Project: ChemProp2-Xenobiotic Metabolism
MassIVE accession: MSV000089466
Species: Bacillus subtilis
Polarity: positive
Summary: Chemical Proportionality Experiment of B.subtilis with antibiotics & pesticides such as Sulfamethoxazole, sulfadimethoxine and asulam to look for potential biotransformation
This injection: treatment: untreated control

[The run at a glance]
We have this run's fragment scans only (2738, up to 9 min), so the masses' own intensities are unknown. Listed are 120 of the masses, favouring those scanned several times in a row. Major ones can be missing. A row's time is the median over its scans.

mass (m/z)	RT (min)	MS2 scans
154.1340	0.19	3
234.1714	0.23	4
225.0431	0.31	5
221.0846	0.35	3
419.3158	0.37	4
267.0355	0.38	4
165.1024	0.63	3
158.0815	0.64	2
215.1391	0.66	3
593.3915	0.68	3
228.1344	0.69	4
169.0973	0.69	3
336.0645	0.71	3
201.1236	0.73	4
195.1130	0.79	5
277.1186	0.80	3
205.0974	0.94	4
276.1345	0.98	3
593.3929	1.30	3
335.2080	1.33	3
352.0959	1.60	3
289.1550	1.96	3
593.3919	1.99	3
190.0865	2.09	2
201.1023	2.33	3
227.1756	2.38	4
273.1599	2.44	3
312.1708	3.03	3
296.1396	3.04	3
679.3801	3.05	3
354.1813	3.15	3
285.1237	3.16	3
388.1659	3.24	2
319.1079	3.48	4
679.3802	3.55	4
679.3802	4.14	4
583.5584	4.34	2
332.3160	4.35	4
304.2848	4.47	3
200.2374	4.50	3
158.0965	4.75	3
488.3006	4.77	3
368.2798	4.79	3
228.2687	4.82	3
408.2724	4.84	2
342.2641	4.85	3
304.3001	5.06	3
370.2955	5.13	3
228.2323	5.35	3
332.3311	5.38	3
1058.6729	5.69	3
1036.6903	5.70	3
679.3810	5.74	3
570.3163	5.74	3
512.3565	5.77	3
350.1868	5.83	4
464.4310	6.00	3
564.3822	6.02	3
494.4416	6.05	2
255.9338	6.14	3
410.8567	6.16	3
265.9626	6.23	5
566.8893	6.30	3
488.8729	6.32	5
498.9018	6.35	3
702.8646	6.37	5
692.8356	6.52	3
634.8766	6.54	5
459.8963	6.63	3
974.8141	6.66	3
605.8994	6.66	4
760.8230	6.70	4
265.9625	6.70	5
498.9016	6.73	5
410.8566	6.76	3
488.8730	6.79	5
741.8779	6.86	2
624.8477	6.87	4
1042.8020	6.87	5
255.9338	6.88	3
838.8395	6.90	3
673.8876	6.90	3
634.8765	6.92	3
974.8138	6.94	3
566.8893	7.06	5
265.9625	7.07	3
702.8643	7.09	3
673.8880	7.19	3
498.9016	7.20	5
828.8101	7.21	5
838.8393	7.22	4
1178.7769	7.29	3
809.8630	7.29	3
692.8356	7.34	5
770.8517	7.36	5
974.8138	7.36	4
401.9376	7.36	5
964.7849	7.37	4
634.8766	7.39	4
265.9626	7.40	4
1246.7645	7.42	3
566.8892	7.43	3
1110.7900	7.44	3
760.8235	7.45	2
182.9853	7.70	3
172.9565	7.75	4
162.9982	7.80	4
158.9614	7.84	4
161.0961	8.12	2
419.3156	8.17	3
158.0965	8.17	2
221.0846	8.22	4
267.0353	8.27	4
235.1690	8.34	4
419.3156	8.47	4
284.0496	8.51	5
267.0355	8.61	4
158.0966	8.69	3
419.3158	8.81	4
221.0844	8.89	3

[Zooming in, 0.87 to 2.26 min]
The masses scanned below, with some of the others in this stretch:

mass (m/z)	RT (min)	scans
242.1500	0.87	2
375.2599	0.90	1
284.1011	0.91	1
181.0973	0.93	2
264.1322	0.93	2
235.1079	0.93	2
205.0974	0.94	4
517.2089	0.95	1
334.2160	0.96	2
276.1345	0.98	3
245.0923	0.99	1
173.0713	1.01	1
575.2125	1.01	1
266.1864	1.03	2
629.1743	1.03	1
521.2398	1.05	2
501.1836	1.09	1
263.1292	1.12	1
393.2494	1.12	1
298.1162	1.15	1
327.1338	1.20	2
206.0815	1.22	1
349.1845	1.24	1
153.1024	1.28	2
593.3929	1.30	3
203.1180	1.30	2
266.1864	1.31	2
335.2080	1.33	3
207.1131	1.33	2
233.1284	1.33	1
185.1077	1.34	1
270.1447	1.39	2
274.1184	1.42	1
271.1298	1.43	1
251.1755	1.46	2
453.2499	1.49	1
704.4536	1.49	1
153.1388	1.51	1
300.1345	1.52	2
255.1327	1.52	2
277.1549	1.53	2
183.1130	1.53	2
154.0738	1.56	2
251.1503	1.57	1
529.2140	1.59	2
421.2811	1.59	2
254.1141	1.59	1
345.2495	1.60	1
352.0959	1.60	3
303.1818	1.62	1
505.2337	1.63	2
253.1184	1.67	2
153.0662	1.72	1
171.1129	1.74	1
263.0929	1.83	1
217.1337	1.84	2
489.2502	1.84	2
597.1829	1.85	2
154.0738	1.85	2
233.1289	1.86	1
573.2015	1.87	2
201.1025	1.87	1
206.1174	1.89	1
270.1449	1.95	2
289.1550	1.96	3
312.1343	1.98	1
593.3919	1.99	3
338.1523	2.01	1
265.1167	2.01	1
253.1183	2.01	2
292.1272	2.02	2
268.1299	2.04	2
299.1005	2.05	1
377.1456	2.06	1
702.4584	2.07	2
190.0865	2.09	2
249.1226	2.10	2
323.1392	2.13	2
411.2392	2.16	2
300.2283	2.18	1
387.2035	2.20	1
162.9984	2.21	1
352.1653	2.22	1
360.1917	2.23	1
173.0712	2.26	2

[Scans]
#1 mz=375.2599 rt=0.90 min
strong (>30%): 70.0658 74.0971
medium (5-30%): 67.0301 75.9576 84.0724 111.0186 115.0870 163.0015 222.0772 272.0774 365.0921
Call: Low-mass fragments fit 115.0870 C5H11N2O+, 74.0971 C4H12N+.

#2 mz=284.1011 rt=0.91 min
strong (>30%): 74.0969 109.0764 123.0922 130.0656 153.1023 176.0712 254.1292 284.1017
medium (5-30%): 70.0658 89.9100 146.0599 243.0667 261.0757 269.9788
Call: Low-mass fragments fit 153.1023 C8H13N2O+, 146.0599 C9H8NO+, 130.0656 C9H8N+, 123.0922 C7H11N2+, 109.0764 C6H9N2+, 74.0969 C4H12N+, 70.0658 C4H8N+. Often a marker: 130.0656 (indole methylene); isomers are possible.

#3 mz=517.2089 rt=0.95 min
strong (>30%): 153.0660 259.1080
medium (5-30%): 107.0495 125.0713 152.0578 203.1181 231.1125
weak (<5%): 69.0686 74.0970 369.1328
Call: Ion formula probably C28H29N4O6+.
Peaks:
- 74.0970: C4H12N+
- 107.0495: C7H7O+
- 125.0713: C6H9N2O+
- 152.0578: C7H8N2O2+•
- 153.0660: C7H9N2O2+
- 203.1181: C12H15N2O+
- 231.1125: C13H15N2O2+
- 259.1080: C14H15N2O3+

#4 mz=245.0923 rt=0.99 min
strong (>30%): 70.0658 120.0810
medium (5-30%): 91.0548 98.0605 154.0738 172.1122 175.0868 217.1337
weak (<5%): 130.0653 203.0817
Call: Ion formula probably C13H13N2O3+. May be an in-source fragment.
Peaks:
- 70.0658: C4H8N+ loss of C9H5NO3
- 91.0548: C7H7+ loss of C6H6N2O3
- 98.0605: C5H8NO+ loss of C8H5NO2
- 120.0810: C8H10N+ loss of C5H3NO3
- 154.0738: C7H10N2O2+•
- 175.0868: C10H11N2O+ loss of C3H2O2
- 203.0817: C11H11N2O2+ loss of C2H2O

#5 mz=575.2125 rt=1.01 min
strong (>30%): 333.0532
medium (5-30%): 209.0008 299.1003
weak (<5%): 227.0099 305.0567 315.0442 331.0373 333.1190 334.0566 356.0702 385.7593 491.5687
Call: Ion formula C28H32N4NaO8+; adduct and structure open. Another ion of the same compound would help confirm this.

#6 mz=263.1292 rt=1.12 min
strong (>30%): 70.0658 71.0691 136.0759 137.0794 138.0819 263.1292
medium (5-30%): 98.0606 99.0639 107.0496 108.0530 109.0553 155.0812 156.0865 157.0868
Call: Low-mass fragments fit 157.0868 C8H13O3+, 107.0496 C7H7O+, 98.0606 C5H8NO+.

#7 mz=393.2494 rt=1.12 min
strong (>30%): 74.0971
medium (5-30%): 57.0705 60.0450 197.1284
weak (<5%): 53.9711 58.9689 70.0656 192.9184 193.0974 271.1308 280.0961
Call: Low-mass fragments fit 60.0450 C2H6NO+, 57.0705 C4H9+.

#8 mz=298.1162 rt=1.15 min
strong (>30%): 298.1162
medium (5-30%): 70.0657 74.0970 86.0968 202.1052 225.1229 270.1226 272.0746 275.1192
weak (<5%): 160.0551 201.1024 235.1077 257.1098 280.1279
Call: Ion formula C14H17N3NaO3+; adduct and structure open. Another ion of the same compound would help confirm this.

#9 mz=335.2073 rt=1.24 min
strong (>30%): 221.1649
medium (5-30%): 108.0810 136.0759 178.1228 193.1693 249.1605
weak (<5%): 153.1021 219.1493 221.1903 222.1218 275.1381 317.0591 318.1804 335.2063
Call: Ion formula probably C17H27N4O3+.
Peaks:
- 108.0810: C7H10N+
- 136.0759: C8H10NO+ loss of C9H17N3O2
- 178.1228: C11H16NO+ loss of C6H11N3O2
- 221.1649: C13H21N2O+ loss of C4H6N2O2
- 249.1605: C14H21N2O2+ loss of C3H6N2O
- 335.2063: C17H27N4O3+ precursor

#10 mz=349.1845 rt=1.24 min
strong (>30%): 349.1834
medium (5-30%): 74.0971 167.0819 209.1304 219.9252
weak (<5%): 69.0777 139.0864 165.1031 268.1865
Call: Low-mass fragments fit 167.0819 C8H11N2O2+, 165.1031 C9H13N2O+, 139.0864 C7H11N2O+, 74.0971 C4H12N+.

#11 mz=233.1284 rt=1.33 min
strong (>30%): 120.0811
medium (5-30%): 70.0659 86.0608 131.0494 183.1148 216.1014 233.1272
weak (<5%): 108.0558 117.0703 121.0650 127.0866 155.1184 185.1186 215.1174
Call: Ion C13H17N2O2+, likely [M+H]+ of C13H16N2O2; structure open. Class: Carboxylic acids and derivatives.
Structure candidates for C13H16N2O2 [M+H]+, most likely first:
- NC(Cc1ccccc1)C(=O)N1CCCC1=O (in silico) 9%
- 3-benzyl-1,6-dimethylpiperazine-2,5-dione, CC1C(=O)NC(Cc2ccccc2)C(=O)N1C 4%
- none of these 87%
Peaks:
- 70.0659: C4H8N+ loss of C9H9NO2
- 86.0608: C4H8NO+ loss of C9H9NO
- 117.0703: C9H9+ loss of C4H8N2O2
- 120.0811: C8H10N+ loss of C5H7NO2
- 121.0650: C8H9O+ loss of C5H8N2O
- 131.0494: C9H7O+ loss of C4H10N2O
- 233.1272: C13H17N2O2+ precursor

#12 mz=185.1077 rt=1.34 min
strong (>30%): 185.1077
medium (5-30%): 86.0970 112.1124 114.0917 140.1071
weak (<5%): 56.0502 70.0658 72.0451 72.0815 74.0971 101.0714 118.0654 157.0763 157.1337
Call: Ion formula probably C12H13N2+.

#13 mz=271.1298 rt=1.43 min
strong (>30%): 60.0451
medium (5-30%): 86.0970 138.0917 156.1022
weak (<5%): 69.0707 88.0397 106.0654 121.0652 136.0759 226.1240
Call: Ion formula probably C12H19N2O5+. Class: Carboxylic acids and derivatives.
Peaks:
- 60.0451: C2H6NO+
- 86.0970: C5H12N+ loss of C7H7NO5
- 136.0759: C8H10NO+ loss of C4H9NO4
- 138.0917: C8H12NO+ loss of C4H7NO4
- 156.1022: C8H14NO2+ loss of C4H5NO3

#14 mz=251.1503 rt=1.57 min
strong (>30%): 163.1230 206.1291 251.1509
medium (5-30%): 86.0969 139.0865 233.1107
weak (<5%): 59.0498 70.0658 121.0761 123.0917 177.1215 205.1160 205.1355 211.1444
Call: Neutral losses: CH3NO to 206.1291. Tentative formulas, best first: C12H19N4O2+, score 0.77. Under C12H19N4O2+: assigned product ions: 206.1291 C11H16N3O+, 163.1230 C10H15N2+, 139.0865 C7H11N2O+, 123.0917 C7H11N2+, 121.0761 C7H9N2+, 86.0969 C5H12N+, 70.0658 C4H8N+, 59.0498 C3H7O+.

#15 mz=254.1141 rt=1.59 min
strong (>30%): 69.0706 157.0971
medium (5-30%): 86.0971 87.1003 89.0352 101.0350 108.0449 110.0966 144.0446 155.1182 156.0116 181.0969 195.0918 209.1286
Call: Low-mass fragments fit 157.0971 C7H13N2O2+, 155.1182 C8H15N2O+, 110.0966 C7H12N+, 108.0449 C6H6NO+, 101.0350 C3H5N2O2+, 86.0971 C5H12N+. Often a marker: 86.0971 (leucine or isoleucine immonium); isomers are possible.

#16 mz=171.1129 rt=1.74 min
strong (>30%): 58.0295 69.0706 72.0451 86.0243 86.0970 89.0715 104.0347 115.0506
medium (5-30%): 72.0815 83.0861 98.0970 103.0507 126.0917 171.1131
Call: Ion C8H15N2O2+, likely [M+H]+ of C8H14N2O2; structure open.
Peaks:
- 58.0295: C2H4NO+ loss of C6H11NO
- 69.0706: C5H9+ loss of C3H6N2O2
- 72.0451: C3H6NO+ loss of C5H9NO
- 72.0815: C4H10N+ loss of C4H5NO2
- 83.0861: C6H11+ loss of C2H4N2O2
- 86.0243: C3H4NO2+ loss of C5H11N
- 86.0970: C5H12N+ loss of C3H3NO2
- 89.0715: C3H9N2O+ loss of C5H6O
- 98.0970: C6H12N+ loss of C2H3NO2
- 103.0507: C3H7N2O2+ loss of C5H8
- 115.0506: C4H7N2O2+ loss of C4H8
- 126.0917: C7H12NO+ loss of CH3NO
- 171.1131: C8H15N2O2+ precursor

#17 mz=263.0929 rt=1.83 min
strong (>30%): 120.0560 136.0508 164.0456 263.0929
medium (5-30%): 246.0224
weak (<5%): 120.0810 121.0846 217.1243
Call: Ion C15H11N4O+, likely [M+H]+ of C15H10N4O; structure open.
Peaks:
- 120.0560: C6H6N3+ loss of C9H5NO
- 136.0508: C6H6N3O+ loss of C9H5N
- 263.0929: C15H11N4O+ precursor

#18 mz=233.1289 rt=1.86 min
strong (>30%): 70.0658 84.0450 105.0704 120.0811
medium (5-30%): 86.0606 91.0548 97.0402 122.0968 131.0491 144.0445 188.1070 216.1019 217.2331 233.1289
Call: Ion C13H17N2O2+, likely [M+H]+ of C13H16N2O2; structure open.
Peaks:
- 70.0658: C4H8N+ loss of C9H9NO2
- 84.0450: C4H6NO+ loss of C9H11NO
- 86.0606: C4H8NO+ loss of C9H9NO
- 91.0548: C7H7+ loss of C6H10N2O2
- 97.0402: C4H5N2O+ loss of C9H12O
- 105.0704: C8H9+ loss of C5H8N2O2
- 120.0811: C8H10N+ loss of C5H7NO2
- 122.0968: C8H12N+ loss of C5H5NO2
- 131.0491: C9H7O+ loss of C4H10N2O
- 144.0445: C9H6NO+ loss of C4H11NO
- 188.1070: C12H14NO+ loss of CH3NO
- 216.1019: C13H14NO2+ loss of NH3
- 233.1289: C13H17N2O2+ precursor

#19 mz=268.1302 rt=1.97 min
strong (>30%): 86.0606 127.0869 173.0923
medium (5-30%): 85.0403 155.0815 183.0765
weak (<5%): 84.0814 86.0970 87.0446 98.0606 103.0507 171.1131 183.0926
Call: Ion formula probably C12H18N3O4+.
Structure candidates for C12H17N3O4 [M+H]+, most likely first:
- CCCC1NC(=O)N(CC(=O)N2CCCC2=O)C1=O (in silico) 16%
- none of these 84%
Peaks:
- 85.0403: C3H5N2O+ loss of C9H13NO3
- 86.0606: C4H8NO+ loss of C8H10N2O3
- 127.0869: C6H11N2O+ loss of C6H7NO3
- 155.0815: C7H11N2O2+ loss of C5H7NO2
- 173.0923: C7H13N2O3+ loss of C5H5NO
- 183.0765: C8H11N2O3+ loss of C4H7NO

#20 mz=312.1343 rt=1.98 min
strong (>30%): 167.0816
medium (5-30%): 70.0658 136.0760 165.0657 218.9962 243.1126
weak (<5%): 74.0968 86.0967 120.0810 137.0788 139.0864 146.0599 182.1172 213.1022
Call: Ion formula probably C17H18N3O3+.
Peaks:
- 70.0658: C4H8N+
- 136.0760: C8H10NO+ loss of C9H8N2O2
- 139.0864: C7H11N2O+ loss of C10H7NO2
- 165.0657: C8H9N2O2+ loss of C9H9NO
- 167.0816: C8H11N2O2+ loss of C9H7NO
- 243.1126: C14H15N2O2+ loss of C3H3NO

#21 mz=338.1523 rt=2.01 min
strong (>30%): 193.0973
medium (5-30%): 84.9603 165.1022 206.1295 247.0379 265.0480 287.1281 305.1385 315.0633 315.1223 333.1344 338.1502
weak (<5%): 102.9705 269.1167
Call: Tentative formulas, best first: C16H21FN3O4+, score 0.61. If right, neutral C16H20FN3O4, [M+H]+. Under C16H21FN3O4+: assigned ions: 193.0973 C10H13N2O2+, 165.1022 C9H13N2O+.

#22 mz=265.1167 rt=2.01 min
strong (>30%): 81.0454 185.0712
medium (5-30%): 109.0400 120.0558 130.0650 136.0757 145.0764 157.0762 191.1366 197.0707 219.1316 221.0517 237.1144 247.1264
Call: Low-mass fragments fit 157.0762 C10H9N2+, 145.0764 C9H9N2+, 136.0757 C8H10NO+, 130.0650 C9H8N+, 120.0558 C6H6N3+, 109.0400 C5H5N2O+, 81.0454 C4H5N2+. Often a marker: 136.0757 (tyrosine immonium), 130.0650 (indole methylene); isomers are possible.

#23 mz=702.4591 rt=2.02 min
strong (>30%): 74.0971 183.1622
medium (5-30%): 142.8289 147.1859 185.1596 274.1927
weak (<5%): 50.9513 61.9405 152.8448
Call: Low-mass fragments fit 74.0971 C4H12N+. Tentative formulas, best first: C40H64NO9+, score 0.16.

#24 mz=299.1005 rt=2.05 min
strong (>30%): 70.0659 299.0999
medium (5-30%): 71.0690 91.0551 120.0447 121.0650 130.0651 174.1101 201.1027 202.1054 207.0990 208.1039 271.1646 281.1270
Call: Ion C14H16N2NaO4+, likely [M+Na]+ of C14H16N2O4; structure open. Another ion of the same compound would help confirm this.
Peaks:
- 70.0659: C4H8N+
- 91.0551: C7H7+
- 120.0447: C7H6NO+ loss of C7H10NNaO3
- 121.0650: C8H9O+ loss of C6H7N2NaO3
- 130.0651: C9H8N+ loss of C5H8NNaO4
- 201.1027: C12H13N2O+ loss of C2H3NaO3
- 299.0999: C14H16N2NaO4+ precursor

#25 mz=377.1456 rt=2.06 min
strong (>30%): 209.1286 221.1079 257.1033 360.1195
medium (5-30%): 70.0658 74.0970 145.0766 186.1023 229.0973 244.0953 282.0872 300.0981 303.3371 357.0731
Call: [M+H]+ of C17H20N4O6; best candidate, uncertain: Riboflavin, Cc1cc2nc3c(=O)[nH]c(=O)nc-3n(CC(O)C(O)C(O)CO)c2cc1C. Class: Pteridines and derivatives.
Structure candidates for C17H20N4O6 [M+H]+, most likely first:
- Riboflavin, Cc1cc2nc3c(=O)[nH]c(=O)nc-3n(CC(O)C(O)C(O)CO)c2cc1C 67%
- Cc1cc(CC(O)C(O)C(O)CO)c2nc3[nH]c(=O)[nH]c(=O)c3nc2c1C 7%
- none of these 26%
Peaks:
- 70.0658: C4H8N+
- 74.0970: C4H12N+
- 145.0766: C9H9N2+
- 186.1023: C11H12N3+ loss of C6H9NO6
- 209.1286: C11H17N2O2+ loss of C6H4N2O4
- 221.1079: C15H13N2+ loss of C2H8N2O6
- 229.0973: C13H13N2O2+ loss of C4H8N2O4
- 282.0872: C15H12N3O3+
- 300.0981: C15H14N3O4+ loss of C2H7NO2
- 360.1195: C17H18N3O6+ loss of NH3

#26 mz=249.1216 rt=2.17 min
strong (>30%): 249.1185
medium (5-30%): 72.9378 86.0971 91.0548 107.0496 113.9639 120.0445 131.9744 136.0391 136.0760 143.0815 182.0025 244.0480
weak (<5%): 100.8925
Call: Low-mass fragments fit 143.0815 C6H11N2O2+, 136.0760 C8H10NO+, 107.0496 C7H7O+, 91.0548 C7H7+, 86.0971 C5H12N+. Often a marker: 136.0760 (tyrosine immonium), 91.0548 (benzyl or tropylium), 86.0971 (leucine or isoleucine immonium); isomers are possible.

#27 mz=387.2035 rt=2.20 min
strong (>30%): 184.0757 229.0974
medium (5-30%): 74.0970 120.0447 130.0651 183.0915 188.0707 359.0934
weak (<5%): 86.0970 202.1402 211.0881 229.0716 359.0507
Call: Low-mass fragments fit 130.0651 C9H8N+, 74.0970 C4H12N+. Often a marker: 130.0651 (indole methylene); isomers are possible. Tentative formulas, best first: C20H27N4O4+, score 0.13.

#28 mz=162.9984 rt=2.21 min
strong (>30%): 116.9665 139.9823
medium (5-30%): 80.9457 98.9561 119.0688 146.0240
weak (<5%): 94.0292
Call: Likely inorganic or metal-containing ion.

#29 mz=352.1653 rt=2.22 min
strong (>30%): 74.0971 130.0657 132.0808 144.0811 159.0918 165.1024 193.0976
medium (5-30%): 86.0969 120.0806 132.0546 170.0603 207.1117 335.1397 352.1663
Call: [M+H]+ of C20H21N3O3; probably Trp-Phe, NC(Cc1c[nH]c2ccccc12)C(=O)NC(Cc1ccccc1)C(=O)O or a near isomer. Class: Carboxylic acids and derivatives.
Peaks:
- 74.0971: C4H12N+
- 86.0969: C5H12N+
- 120.0806: C8H10N+
- 130.0657: C9H8N+
- 132.0808: C9H10N+
- 144.0811: C10H10N+
- 159.0918: C10H11N2+ loss of C10H11NO3
- 165.1024: C9H13N2O+ loss of C11H9NO2
- 170.0603: C11H8NO+ loss of C9H14N2O2
- 193.0976: C10H13N2O2+ loss of C10H9NO
- 335.1397: C20H19N2O3+ loss of NH3
- 352.1663: C20H22N3O3+ precursor

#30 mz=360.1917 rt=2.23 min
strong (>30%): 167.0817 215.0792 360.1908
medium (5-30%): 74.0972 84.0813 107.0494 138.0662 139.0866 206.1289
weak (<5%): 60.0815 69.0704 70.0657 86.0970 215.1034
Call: Low-mass fragments fit 167.0817 C8H11N2O2+, 139.0866 C7H11N2O+, 138.0662 C6H8N3O+, 107.0494 C7H7O+, 84.0813 C5H10N+. Often a marker: 84.0813 (lysine or pipecolate immonium); isomers are possible.

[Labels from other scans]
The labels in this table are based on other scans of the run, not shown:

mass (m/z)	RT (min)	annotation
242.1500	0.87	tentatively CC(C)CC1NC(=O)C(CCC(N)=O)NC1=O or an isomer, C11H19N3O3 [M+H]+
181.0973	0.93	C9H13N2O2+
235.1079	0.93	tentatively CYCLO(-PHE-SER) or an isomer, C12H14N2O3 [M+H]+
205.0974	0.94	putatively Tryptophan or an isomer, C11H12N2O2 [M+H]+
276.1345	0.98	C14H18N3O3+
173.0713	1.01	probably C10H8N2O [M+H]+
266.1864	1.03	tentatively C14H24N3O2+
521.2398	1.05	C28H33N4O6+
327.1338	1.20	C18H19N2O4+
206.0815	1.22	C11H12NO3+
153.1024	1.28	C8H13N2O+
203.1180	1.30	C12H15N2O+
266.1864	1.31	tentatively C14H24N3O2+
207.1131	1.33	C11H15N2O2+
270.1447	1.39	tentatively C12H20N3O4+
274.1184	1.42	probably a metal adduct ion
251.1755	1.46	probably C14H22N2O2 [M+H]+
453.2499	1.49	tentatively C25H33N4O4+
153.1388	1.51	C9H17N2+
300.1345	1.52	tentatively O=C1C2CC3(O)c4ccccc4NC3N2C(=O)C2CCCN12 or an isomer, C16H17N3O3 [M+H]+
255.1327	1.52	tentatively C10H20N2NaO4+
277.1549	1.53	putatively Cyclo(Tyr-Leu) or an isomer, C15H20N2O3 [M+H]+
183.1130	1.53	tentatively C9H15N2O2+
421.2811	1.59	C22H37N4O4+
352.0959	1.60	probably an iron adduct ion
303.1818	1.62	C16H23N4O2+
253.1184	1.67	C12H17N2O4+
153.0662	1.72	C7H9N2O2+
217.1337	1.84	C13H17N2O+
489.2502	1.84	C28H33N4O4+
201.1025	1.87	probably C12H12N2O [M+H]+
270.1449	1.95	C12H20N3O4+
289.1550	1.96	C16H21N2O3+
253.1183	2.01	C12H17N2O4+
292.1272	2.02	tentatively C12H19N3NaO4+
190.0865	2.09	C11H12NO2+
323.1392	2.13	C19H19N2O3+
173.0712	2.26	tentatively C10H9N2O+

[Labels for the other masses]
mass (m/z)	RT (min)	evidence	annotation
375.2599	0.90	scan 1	unlabelled
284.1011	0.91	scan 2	unlabelled
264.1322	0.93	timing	probably [M+Na]+ of the molecule that gives 242.1500 (tentatively CC(C)CC1NC(=O)C(CCC(N)=O)NC1=O or an isomer)
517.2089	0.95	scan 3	tentatively C28H29N4O6+
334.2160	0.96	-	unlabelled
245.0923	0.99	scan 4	tentatively C13H13N2O3+
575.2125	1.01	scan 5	probably C28H32N4NaO8+
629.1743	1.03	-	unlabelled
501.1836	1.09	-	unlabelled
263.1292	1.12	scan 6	unlabelled
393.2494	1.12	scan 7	unlabelled
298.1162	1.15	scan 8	probably C14H17N3NaO3+
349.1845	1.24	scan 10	unlabelled
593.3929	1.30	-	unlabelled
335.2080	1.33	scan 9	tentatively C17H27N4O3+
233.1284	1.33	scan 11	probably C13H16N2O2 [M+H]+
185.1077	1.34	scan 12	tentatively C12H13N2+
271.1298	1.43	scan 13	tentatively C12H19N2O5+
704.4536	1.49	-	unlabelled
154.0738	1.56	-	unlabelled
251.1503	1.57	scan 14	unlabelled
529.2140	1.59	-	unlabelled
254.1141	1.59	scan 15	unlabelled
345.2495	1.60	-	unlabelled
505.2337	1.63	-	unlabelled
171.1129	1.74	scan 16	probably C8H14N2O2 [M+H]+
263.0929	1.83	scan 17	probably C15H10N4O [M+H]+
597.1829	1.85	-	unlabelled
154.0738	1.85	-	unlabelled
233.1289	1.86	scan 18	probably C13H16N2O2 [M+H]+
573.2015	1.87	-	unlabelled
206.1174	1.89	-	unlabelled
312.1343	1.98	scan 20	tentatively C17H18N3O3+
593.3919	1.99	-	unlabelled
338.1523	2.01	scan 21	unlabelled
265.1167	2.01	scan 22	unlabelled
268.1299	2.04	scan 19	tentatively C12H18N3O4+
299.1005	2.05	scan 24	probably C14H16N2O4 [M+Na]+
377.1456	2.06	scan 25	tentatively Riboflavin, C17H20N4O6 [M+H]+
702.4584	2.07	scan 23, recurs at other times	unlabelled (perhaps background, or a peak's tail)
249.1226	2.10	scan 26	unlabelled
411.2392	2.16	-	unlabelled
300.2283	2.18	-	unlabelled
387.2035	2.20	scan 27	unlabelled
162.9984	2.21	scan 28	probably an inorganic or metal-containing ion
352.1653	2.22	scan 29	likely Trp-Phe or an isomer, C20H21N3O3 [M+H]+
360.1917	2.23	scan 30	unlabelled

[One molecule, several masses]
- At 0.87 min, 2 masses probably come from one molecule, tentatively CC(C)CC1NC(=O)C(CCC(N)=O)NC1=O or an isomer (C11H19N3O3): 242.1500 [M+H]+ and 264.1322 [M+Na]+.